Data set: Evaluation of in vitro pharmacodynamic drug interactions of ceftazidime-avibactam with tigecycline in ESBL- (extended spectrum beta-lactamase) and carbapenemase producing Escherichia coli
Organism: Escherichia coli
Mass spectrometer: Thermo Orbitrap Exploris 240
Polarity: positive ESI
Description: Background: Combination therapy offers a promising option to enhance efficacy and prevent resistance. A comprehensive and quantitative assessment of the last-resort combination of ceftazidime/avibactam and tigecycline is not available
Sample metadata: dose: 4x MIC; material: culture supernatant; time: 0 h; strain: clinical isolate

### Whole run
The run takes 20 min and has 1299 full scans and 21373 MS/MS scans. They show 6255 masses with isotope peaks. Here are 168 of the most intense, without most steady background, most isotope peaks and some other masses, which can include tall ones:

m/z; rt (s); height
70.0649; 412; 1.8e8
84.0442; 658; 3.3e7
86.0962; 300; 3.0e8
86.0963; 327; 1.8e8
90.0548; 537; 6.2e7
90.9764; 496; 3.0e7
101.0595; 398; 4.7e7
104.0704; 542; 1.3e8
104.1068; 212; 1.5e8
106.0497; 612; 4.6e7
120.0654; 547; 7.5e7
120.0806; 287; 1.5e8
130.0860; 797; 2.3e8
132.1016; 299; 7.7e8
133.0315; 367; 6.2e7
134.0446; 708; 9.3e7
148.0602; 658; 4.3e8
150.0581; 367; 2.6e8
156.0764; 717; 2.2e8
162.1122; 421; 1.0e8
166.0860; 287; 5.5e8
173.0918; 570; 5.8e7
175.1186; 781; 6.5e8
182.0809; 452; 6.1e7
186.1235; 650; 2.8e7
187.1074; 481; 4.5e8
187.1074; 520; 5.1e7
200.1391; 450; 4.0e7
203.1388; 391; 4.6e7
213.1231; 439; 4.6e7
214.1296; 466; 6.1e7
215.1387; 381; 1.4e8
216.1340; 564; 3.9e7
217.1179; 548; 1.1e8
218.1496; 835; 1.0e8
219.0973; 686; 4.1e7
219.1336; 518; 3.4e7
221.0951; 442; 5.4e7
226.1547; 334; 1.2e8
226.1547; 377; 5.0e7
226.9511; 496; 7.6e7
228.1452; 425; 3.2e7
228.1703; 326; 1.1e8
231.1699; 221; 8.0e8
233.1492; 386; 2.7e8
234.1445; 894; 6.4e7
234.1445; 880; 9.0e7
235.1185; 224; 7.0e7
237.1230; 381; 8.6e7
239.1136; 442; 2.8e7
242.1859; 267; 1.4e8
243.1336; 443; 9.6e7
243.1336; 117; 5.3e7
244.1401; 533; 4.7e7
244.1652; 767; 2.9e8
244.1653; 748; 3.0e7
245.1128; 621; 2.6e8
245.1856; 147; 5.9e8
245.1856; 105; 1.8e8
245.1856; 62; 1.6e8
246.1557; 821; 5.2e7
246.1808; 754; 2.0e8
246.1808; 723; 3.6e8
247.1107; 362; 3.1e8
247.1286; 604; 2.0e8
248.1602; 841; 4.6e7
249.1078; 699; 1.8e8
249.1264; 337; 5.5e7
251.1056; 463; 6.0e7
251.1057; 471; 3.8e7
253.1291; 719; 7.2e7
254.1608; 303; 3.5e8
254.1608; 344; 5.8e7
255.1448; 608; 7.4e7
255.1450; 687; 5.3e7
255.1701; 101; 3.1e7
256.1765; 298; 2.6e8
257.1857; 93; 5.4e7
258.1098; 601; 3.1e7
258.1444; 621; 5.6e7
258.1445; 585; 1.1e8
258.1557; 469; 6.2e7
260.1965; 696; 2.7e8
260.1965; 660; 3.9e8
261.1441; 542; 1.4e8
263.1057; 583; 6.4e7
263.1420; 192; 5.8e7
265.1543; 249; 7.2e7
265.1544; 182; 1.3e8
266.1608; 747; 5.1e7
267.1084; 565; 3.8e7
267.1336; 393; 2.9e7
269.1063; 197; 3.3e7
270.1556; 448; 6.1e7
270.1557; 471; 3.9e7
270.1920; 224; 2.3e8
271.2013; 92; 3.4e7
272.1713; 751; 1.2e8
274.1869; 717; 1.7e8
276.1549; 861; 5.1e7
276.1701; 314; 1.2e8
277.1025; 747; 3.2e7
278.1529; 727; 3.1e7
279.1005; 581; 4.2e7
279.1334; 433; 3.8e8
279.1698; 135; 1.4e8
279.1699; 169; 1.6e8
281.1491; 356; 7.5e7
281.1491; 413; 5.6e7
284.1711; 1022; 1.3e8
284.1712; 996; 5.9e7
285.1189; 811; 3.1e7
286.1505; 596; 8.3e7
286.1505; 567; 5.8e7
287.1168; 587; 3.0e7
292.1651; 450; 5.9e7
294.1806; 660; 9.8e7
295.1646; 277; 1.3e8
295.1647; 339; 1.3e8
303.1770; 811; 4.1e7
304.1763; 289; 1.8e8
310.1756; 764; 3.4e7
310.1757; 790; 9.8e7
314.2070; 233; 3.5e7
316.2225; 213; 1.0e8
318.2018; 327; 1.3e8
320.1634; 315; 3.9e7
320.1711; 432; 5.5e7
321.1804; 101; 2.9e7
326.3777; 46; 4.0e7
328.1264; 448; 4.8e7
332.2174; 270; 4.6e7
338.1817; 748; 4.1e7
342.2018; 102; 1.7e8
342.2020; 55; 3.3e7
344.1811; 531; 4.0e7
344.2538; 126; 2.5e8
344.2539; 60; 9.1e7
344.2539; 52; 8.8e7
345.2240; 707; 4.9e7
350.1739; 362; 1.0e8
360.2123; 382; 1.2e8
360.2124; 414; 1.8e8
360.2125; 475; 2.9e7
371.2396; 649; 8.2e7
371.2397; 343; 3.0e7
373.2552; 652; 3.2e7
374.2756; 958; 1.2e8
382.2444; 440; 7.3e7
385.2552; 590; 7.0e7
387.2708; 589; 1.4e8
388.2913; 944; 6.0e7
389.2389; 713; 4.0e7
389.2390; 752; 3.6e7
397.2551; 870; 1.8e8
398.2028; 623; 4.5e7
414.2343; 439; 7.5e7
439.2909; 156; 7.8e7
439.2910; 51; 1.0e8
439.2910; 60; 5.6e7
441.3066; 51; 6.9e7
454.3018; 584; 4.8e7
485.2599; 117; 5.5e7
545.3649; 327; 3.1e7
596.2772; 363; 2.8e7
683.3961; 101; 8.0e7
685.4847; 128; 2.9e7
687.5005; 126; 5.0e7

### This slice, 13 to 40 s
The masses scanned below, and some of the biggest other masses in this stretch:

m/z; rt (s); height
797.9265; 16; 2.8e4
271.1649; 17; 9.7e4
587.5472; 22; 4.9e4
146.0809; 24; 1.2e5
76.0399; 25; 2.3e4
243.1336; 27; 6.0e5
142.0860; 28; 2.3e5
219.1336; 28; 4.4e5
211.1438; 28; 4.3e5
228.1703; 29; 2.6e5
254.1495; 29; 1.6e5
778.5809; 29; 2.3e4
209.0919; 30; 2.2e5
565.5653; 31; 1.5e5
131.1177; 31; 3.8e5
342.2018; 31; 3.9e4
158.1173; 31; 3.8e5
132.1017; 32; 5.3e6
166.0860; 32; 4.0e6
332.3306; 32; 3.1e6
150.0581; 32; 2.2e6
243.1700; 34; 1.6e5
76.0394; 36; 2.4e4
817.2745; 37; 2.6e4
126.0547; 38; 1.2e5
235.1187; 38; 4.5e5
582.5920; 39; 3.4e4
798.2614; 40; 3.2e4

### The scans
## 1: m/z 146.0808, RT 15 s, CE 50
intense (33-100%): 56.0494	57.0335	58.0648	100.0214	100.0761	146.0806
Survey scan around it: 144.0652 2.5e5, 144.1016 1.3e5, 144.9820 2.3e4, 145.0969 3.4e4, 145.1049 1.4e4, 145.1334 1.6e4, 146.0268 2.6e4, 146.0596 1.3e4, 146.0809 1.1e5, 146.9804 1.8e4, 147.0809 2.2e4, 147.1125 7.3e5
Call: Composition C6H12NO3+; not identified further.
Peak assignments:
56.0494: C3H6N+ (C3H6O3 lost)
57.0335: C3H5O+ (C3H7NO2 lost)
58.0648: C3H8N+ (C3H4O3 lost)
100.0761: C5H10NO+ (CH2O2 lost)
146.0806: C6H12NO3+ precursor

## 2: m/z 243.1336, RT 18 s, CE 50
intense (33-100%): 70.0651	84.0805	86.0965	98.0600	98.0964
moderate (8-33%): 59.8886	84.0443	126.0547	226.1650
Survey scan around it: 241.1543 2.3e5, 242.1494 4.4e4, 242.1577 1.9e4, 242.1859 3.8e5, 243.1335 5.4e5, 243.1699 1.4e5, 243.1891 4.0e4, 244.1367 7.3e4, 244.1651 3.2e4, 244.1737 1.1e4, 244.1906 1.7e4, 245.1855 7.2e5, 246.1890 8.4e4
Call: Composition C11H19N2O4+; not identified further.
Peak assignments:
70.0651: C4H8N+ (C7H11NO4 lost)
84.0443: C4H6NO+ (C7H13NO3 lost)
84.0805: C5H10N+ (C6H9NO4 lost)
86.0965: C5H12N+ (C6H7NO4 lost)
98.0600: C5H8NO+ (C6H11NO3 lost)
98.0964: C6H12N+ (C5H7NO4 lost)
126.0547: C6H8NO2+ (C5H11NO2 lost)

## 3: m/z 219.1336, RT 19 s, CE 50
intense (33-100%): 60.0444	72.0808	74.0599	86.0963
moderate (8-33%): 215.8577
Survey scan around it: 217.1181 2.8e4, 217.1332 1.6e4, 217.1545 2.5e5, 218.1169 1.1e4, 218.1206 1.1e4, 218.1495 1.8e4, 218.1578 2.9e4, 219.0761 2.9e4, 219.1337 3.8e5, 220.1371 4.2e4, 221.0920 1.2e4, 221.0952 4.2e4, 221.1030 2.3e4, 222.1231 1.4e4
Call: Composition C9H19N2O4+; not identified further. Class: Carboxylic acids and derivatives.
Peak assignments:
60.0444: C2H6NO+ (C7H13NO3 lost)
72.0808: C4H10N+ (C5H9NO4 lost)
74.0599: C3H8NO+ (C6H11NO3 lost)
86.0963: C5H12N+ (C4H7NO4 lost)

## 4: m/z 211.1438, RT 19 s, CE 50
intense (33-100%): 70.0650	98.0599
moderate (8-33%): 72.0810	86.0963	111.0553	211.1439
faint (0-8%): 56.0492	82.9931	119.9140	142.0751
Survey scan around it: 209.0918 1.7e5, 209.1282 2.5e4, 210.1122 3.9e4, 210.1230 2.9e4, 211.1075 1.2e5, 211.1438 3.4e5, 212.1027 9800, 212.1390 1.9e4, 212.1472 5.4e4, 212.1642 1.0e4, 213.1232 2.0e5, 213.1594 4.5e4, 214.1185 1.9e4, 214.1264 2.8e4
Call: Composition C11H19N2O2+; not identified further. Class: Carboxylic acids and derivatives.
Peak assignments:
56.0492: C3H6N+ (C8H13NO2 lost)
70.0650: C4H8N+ (C7H11NO2 lost)
72.0810: C4H10N+ (C7H9NO2 lost)
86.0963: C5H12N+ (C6H7NO2 lost)
98.0599: C5H8NO+ (C6H11NO lost)
111.0553: C5H7N2O+ (C6H12O lost)
211.1439: C11H19N2O2+ precursor

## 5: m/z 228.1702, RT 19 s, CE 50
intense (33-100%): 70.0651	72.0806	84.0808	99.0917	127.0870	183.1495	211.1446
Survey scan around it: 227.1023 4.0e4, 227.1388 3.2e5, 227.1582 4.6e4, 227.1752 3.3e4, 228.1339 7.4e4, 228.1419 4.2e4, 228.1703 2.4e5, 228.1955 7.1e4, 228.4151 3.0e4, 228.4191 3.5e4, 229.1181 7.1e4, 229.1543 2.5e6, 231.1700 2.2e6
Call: Composition C11H22N3O2+; not identified further.
Peak assignments:
70.0651: C4H8N+ (C7H14N2O2 lost)
72.0806: C4H10N+ (C7H12N2O2 lost)
84.0808: C5H10N+ (C6H12N2O2 lost)
99.0917: C5H11N2+ (C6H11NO2 lost)
127.0870: C6H11N2O+ (C5H11NO lost)
183.1495: C10H19N2O+ (CH3NO lost)
211.1446: C11H19N2O2+ (NH3 lost)

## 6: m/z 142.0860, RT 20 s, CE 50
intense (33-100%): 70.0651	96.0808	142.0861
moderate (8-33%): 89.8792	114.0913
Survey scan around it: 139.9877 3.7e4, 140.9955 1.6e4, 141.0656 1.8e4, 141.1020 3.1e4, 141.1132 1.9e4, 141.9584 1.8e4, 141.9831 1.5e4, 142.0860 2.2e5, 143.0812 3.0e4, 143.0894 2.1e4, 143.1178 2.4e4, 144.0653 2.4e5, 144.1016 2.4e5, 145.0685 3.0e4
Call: Composition C7H12NO2+; not identified further.
Candidates for C7H11NO2 [M+H]+, with the chance of each:
CC1OC(=O)C2CCCN12 0.14
not listed 0.86
Peak assignments:
70.0651: C4H8N+ (C3H4O2 lost)
96.0808: C6H10N+ (CH2O2 lost)
114.0913: C6H12NO+ (CO lost)
142.0861: C7H12NO2+ precursor

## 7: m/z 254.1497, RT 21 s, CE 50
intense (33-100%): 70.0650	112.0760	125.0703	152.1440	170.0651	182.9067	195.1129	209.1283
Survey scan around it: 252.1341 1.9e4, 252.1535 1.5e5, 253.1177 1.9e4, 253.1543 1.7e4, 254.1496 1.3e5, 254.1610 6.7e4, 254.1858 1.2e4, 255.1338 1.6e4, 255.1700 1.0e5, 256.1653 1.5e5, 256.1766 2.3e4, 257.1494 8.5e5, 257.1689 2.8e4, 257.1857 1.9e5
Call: Composition C12H20N3O3+; not identified further. Class: Carboxylic acids and derivatives.
Peak assignments:
70.0650: C4H8N+ (C8H12N2O3 lost)
112.0760: C6H10NO+ (C6H10N2O2 lost)
125.0703: C6H9N2O+ (C6H11NO2 lost)
152.1440: C10H18N+ (C2H2N2O3 lost)
195.1129: C10H15N2O2+ (C2H5NO lost)
209.1283: C11H17N2O2+ (CH3NO lost)

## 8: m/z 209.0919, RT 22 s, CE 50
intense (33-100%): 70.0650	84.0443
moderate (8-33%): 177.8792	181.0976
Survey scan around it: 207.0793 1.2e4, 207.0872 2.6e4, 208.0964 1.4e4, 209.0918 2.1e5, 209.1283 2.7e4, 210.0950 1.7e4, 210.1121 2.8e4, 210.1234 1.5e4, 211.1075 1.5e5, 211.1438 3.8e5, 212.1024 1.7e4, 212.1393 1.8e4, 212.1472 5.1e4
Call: Composition C10H13N2O3+; not identified further. Class: Carboxylic acids and derivatives.
Candidates, with the chance of each:
1,7-diazatricyclo[7.3.0.03,7]dodecane-2,6,8-trione, O=C1C2CCC(=O)N2C(=O)C2CCCN12 as [M+H]+ 0.21
Cyclo(Pro-Glu), O=C(O)CCC1NC(=O)C2CCCN2C1=O as [M+H-H2O]+ 0.10
PyroGlu-Pro, O=C1CCC(C(=O)N2CCCC2C(=O)O)N1 as [M+H-H2O]+ 0.06
not listed 0.63
Peak assignments:
70.0650: C4H8N+ (C6H5NO3 lost)
84.0443: C4H6NO+ (C6H7NO2 lost)
181.0976: C9H13N2O2+ (CO lost)

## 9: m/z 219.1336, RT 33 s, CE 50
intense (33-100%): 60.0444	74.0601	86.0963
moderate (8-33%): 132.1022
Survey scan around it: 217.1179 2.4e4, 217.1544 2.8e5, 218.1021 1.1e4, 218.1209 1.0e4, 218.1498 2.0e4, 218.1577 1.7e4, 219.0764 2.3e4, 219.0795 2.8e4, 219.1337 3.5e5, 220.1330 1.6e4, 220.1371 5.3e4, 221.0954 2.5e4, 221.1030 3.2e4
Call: Likely formula C9H18N2O4 ([M+H]+, ion C9H19N2O4+). Class: Carboxylic acids and derivatives.
Candidates for C9H18N2O4 [M+H]+, with the chance of each:
Serylleucine, CC(C)CC(NC(=O)C(N)CO)C(=O)O 0.13
not listed 0.87
Peak assignments:
60.0444: C2H6NO+ (C7H13NO3 lost)
74.0601: C3H8NO+ (C6H11NO3 lost)
86.0963: C5H12N+ (C4H7NO4 lost)
132.1022: C6H14NO2+ (C3H5NO2 lost)

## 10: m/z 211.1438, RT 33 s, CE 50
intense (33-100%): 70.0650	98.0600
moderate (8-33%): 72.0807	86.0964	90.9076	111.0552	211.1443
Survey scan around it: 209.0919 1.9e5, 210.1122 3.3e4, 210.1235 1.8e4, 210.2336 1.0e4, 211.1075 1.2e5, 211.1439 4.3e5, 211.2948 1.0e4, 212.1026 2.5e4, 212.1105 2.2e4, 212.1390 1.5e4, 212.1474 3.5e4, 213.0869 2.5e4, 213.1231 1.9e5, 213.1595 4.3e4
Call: Composition C11H19N2O2+; not identified further. Class: Carboxylic acids and derivatives.
Peak assignments:
70.0650: C4H8N+ (C7H11NO2 lost)
72.0807: C4H10N+ (C7H9NO2 lost)
86.0964: C5H12N+ (C6H7NO2 lost)
98.0600: C5H8NO+ (C6H11NO lost)
111.0552: C5H7N2O+ (C6H12O lost)
211.1443: C11H19N2O2+ precursor

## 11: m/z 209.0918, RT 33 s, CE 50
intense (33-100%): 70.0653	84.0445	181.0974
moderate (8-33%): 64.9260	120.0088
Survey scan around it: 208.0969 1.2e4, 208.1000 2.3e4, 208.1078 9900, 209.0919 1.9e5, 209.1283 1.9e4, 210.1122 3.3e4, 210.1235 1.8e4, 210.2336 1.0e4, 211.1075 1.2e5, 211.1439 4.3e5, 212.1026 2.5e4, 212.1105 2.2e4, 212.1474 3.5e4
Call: Composition C10H13N2O3+; not identified further. Class: Carboxylic acids and derivatives.
Candidates for C10H14N2O4 [M+H-H2O]+, with the chance of each:
PyroGlu-Pro, O=C1CCC(C(=O)N2CCCC2C(=O)O)N1 0.15
not listed 0.85
Peak assignments:
70.0653: C4H8N+ (C6H5NO3 lost)
84.0445: C4H6NO+ (C6H7NO2 lost)
181.0974: C9H13N2O2+ (CO lost)

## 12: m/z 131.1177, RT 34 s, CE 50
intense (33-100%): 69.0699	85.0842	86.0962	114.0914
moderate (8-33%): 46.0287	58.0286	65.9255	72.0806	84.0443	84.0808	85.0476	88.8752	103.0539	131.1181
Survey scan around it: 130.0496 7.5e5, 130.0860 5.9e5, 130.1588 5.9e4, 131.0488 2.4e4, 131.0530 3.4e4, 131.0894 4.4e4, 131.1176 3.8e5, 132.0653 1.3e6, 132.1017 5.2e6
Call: Likely formula C6H14N2O ([M+H]+, ion C6H15N2O+). Class: Carboxylic acids and derivatives.
Candidates for C6H14N2O [M+H]+, with the chance of each:
N-(5-aminopentyl)formamide, NCCCCCNC=O 0.45
not listed 0.55
Peak assignments:
46.0287: CH4NO+ (C5H11N lost)
58.0286: C2H4NO+ (C4H11N lost)
69.0699: C5H9+ (CH6N2O lost)
72.0806: C4H10N+ (C2H5NO lost)
84.0808: C5H10N+ (CH5NO lost)
86.0962: C5H12N+ (CH3NO lost)
114.0914: C6H12NO+ (NH3 lost)
131.1181: C6H15N2O+ precursor

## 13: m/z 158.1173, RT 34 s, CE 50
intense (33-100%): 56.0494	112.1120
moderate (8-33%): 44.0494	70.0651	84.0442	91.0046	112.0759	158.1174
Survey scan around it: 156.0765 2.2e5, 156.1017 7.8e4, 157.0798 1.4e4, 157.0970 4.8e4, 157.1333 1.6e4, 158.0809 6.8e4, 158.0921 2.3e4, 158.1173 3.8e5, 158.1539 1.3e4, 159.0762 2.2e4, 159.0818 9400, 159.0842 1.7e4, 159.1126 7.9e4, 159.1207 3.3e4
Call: Likely formula C8H15NO2 ([M+H]+, ion C8H16NO2+). Class: Carboxylic acids and derivatives.
Candidates for C8H15NO2 [M+H]+, with the chance of each:
2-(ethenylamino)-4-methylpentanoic acid, C=CNC(CC(C)C)C(=O)O 0.15
2-methyl-4-(2-methylpropyl)-1,3-oxazolidin-5-one, CC(C)CC1NC(C)OC1=O 0.09
2-(pentylideneamino)propanoic acid, CCCCC=NC(C)C(=O)O 0.06
C=CNC(C(=O)O)C(C)CC (in silico) 0.05
not listed 0.65
Peak assignments:
44.0494: C2H6N+ (C6H10O2 lost)
56.0494: C3H6N+ (C5H10O2 lost)
70.0651: C4H8N+ (C4H8O2 lost)
84.0442: C4H6NO+ (C4H10O lost)
112.0759: C6H10NO+ (C2H6O lost)
112.1120: C7H14N+ (CH2O2 lost)
158.1174: C8H16NO2+ precursor

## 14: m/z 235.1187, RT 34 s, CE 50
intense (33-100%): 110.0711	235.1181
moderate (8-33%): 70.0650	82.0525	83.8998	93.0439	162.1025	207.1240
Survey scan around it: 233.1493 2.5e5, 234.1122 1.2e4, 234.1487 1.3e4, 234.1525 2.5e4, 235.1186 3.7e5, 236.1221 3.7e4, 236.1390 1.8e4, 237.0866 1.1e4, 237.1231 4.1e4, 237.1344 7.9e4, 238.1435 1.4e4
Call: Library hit: Cyclo(his-pro); C11H14N4O2; [M+H]+; O=C1NC(Cc2cnc[nH]2)C(=O)N2CCCC12. Belongs to Organic acids and derivatives / Carboxylic acids and derivatives.
Peak assignments:
70.0650: C4H8N+ (C7H7N3O2 lost)
93.0439: C5H5N2+ (C6H10N2O2 lost)
110.0711: C5H8N3+ (C6H7NO2 lost)
162.1025: C9H12N3+ (C2H3NO2 lost)
207.1240: C10H15N4O+ (CO lost)
235.1181: C11H15N4O2+ precursor

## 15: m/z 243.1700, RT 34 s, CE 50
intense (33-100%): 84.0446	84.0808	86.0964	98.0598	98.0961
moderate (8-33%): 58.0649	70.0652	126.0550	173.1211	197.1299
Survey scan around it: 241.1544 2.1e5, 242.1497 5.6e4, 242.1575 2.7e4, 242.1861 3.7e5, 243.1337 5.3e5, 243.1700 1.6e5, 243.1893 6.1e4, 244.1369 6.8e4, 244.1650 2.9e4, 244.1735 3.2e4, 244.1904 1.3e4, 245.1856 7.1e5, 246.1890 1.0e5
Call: Composition C12H23N2O3+; not identified further.
Peak assignments:
58.0649: C3H8N+ (C9H15NO3 lost)
70.0652: C4H8N+ (C8H15NO3 lost)
84.0446: C4H6NO+ (C8H17NO2 lost)
84.0808: C5H10N+ (C7H13NO3 lost)
86.0964: C5H12N+ (C7H11NO3 lost)
98.0598: C5H8NO+ (C7H15NO2 lost)
98.0961: C6H12N+ (C6H11NO3 lost)
126.0550: C6H8NO2+ (C6H15NO lost)

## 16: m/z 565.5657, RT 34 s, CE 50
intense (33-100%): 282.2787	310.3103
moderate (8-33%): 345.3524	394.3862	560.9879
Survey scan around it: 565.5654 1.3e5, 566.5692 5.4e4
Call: Composition C36H73N2O2+; not identified further.
Candidates for C36H72N2O2 [M+H]+, with the chance of each:
N-[2-(hexadecanoylamino)ethyl]octadecanamide, CCCCCCCCCCCCCCCCCC(=O)NCCNC(=O)CCCCCCCCCCCCCCC 0.22
N-[4-(hexadecanoylamino)butyl]hexadecanamide, CCCCCCCCCCCCCCCC(=O)NCCCCNC(=O)CCCCCCCCCCCCCCC 0.04
not listed 0.74
Peak assignments:
282.2787: C18H36NO+
310.3103: C20H40NO+

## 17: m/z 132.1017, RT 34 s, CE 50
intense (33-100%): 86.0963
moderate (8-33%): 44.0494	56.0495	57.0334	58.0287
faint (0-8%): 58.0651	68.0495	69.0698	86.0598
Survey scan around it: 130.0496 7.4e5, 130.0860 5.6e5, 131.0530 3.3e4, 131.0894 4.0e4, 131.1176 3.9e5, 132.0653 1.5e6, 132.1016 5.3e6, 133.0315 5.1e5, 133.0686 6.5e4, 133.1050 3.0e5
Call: [M+H]+ of C6H13NO2. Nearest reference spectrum Leucine, C(N)(CC(C)C)C(=O)O; the fit is partial, so an isomer is as likely. Compound class: Organic acids and derivatives > Carboxylic acids and derivatives.
Peak assignments:
44.0494: C2H6N+ (C4H8O2 lost)
69.0698: C5H9+ (CH5NO2 lost)
86.0963: C5H12N+ (CH2O2 lost)

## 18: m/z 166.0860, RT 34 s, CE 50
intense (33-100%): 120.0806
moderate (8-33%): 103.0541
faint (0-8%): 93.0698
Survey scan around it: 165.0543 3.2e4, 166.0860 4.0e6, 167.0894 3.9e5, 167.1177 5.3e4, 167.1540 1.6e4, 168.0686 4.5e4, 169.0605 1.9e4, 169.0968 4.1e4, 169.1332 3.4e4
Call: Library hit: Phenylalanine; C9H11NO2; [M+H]+; NC(Cc1ccccc1)C(=O)O. Compound class: Carboxylic acids and derivatives.
Peak assignments:
93.0698: C7H9+ (C2H3NO2 lost)
103.0541: C8H7+ (CH5NO2 lost)
120.0806: C8H10N+ (CH2O2 lost)

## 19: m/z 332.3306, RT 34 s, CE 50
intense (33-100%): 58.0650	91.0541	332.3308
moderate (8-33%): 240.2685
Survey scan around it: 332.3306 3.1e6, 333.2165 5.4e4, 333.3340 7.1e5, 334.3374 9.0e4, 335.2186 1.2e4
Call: [M]+ of C23H42N: Benzyl-dimethyl-tetradecylammonium, CCCCCCCCCCCCCC[N+](C)(C)Cc1ccccc1, or an isomer much like it. Class: Benzene and substituted derivatives.
Peak assignments:
58.0650: C3H8N+
91.0541: C7H7+
240.2685: C16H34N+ (C7H8 lost)
332.3308: C23H42N+ precursor

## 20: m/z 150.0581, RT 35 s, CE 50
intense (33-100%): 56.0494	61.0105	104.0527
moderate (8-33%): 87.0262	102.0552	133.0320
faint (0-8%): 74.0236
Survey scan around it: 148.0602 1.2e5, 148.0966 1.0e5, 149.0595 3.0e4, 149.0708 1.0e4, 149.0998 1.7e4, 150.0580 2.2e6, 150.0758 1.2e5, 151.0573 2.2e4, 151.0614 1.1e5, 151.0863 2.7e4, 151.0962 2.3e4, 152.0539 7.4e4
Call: [M+H]+ of Methionine (C5H11NO2S); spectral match. C(=O)(O)C(N)CCSC Isomers are not excluded. Compound class: Organic acids and derivatives > Carboxylic acids and derivatives.
Peak assignments:
56.0494: C3H6N+ (C2H6O2S lost)
61.0105: C2H5S+ (C3H7NO2 lost)
74.0236: C2H4NO2+ (C3H8S lost)
87.0262: C4H7S+ (CH5NO2 lost)
102.0552: C4H8NO2+ (CH4S lost)
104.0527: C4H10NS+ (CH2O2 lost)
133.0320: C5H9O2S+ (NH3 lost)

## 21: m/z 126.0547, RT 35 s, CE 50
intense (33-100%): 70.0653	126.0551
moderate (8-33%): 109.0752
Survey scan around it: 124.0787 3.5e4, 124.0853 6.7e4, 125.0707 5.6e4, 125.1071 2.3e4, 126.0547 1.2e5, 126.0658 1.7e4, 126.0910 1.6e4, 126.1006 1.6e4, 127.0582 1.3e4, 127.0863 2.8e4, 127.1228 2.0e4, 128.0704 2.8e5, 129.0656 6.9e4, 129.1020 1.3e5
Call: Composition C6H8NO2+; not identified further.
Peak assignments:
70.0653: C4H8N+ (C2O2 lost)
126.0551: C6H8NO2+ precursor

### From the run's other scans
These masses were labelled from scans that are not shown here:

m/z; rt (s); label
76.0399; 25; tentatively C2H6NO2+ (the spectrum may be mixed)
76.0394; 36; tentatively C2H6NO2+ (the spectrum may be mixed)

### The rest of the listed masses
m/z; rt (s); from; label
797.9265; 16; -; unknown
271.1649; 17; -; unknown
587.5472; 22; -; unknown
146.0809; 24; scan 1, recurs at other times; C6H12NO3+ (perhaps background, or a peak's tail)
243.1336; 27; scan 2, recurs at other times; C11H19N2O4+ (perhaps background, or a peak's tail)
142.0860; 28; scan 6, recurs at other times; C7H12NO2+ (perhaps background, or a peak's tail)
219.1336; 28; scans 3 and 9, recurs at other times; probably C9H18N2O4 [M+H]+ (perhaps background, or a peak's tail)
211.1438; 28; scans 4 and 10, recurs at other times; C11H19N2O2+ (perhaps background, or a peak's tail)
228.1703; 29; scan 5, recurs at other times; C11H22N3O2+ (perhaps background, or a peak's tail)
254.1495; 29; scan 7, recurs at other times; C12H20N3O3+ (perhaps background, or a peak's tail)
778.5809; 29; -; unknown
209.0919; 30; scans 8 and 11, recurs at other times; C10H13N2O3+ (perhaps background, or a peak's tail)
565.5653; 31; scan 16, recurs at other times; C36H73N2O2+ (perhaps background, or a peak's tail)
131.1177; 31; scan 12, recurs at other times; probably C6H14N2O [M+H]+ (perhaps background, or a peak's tail)
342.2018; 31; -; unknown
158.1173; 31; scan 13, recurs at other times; probably C8H15NO2 [M+H]+ (perhaps background, or a peak's tail)
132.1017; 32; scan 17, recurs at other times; tentatively Leucine or an isomer, C6H13NO2 [M+H]+ (perhaps background, or a peak's tail)
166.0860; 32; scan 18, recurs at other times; putatively Phenylalanine, C9H11NO2 [M+H]+ (perhaps background, or a peak's tail)
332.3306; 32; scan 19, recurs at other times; Benzyl-dimethyl-tetradecylammonium or an isomer, C23H42N [M]+, usually a lab contaminant (perhaps background, or a peak's tail)
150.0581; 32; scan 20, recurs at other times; putatively Methionine, C5H11NO2S [M+H]+ (perhaps background, or a peak's tail)
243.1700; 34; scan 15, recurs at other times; C12H23N2O3+ (perhaps background, or a peak's tail)
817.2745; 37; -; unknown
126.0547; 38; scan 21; C6H8NO2+
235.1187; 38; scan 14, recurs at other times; putatively Cyclo(his-pro), C11H14N4O2 [M+H]+ (perhaps background, or a peak's tail)
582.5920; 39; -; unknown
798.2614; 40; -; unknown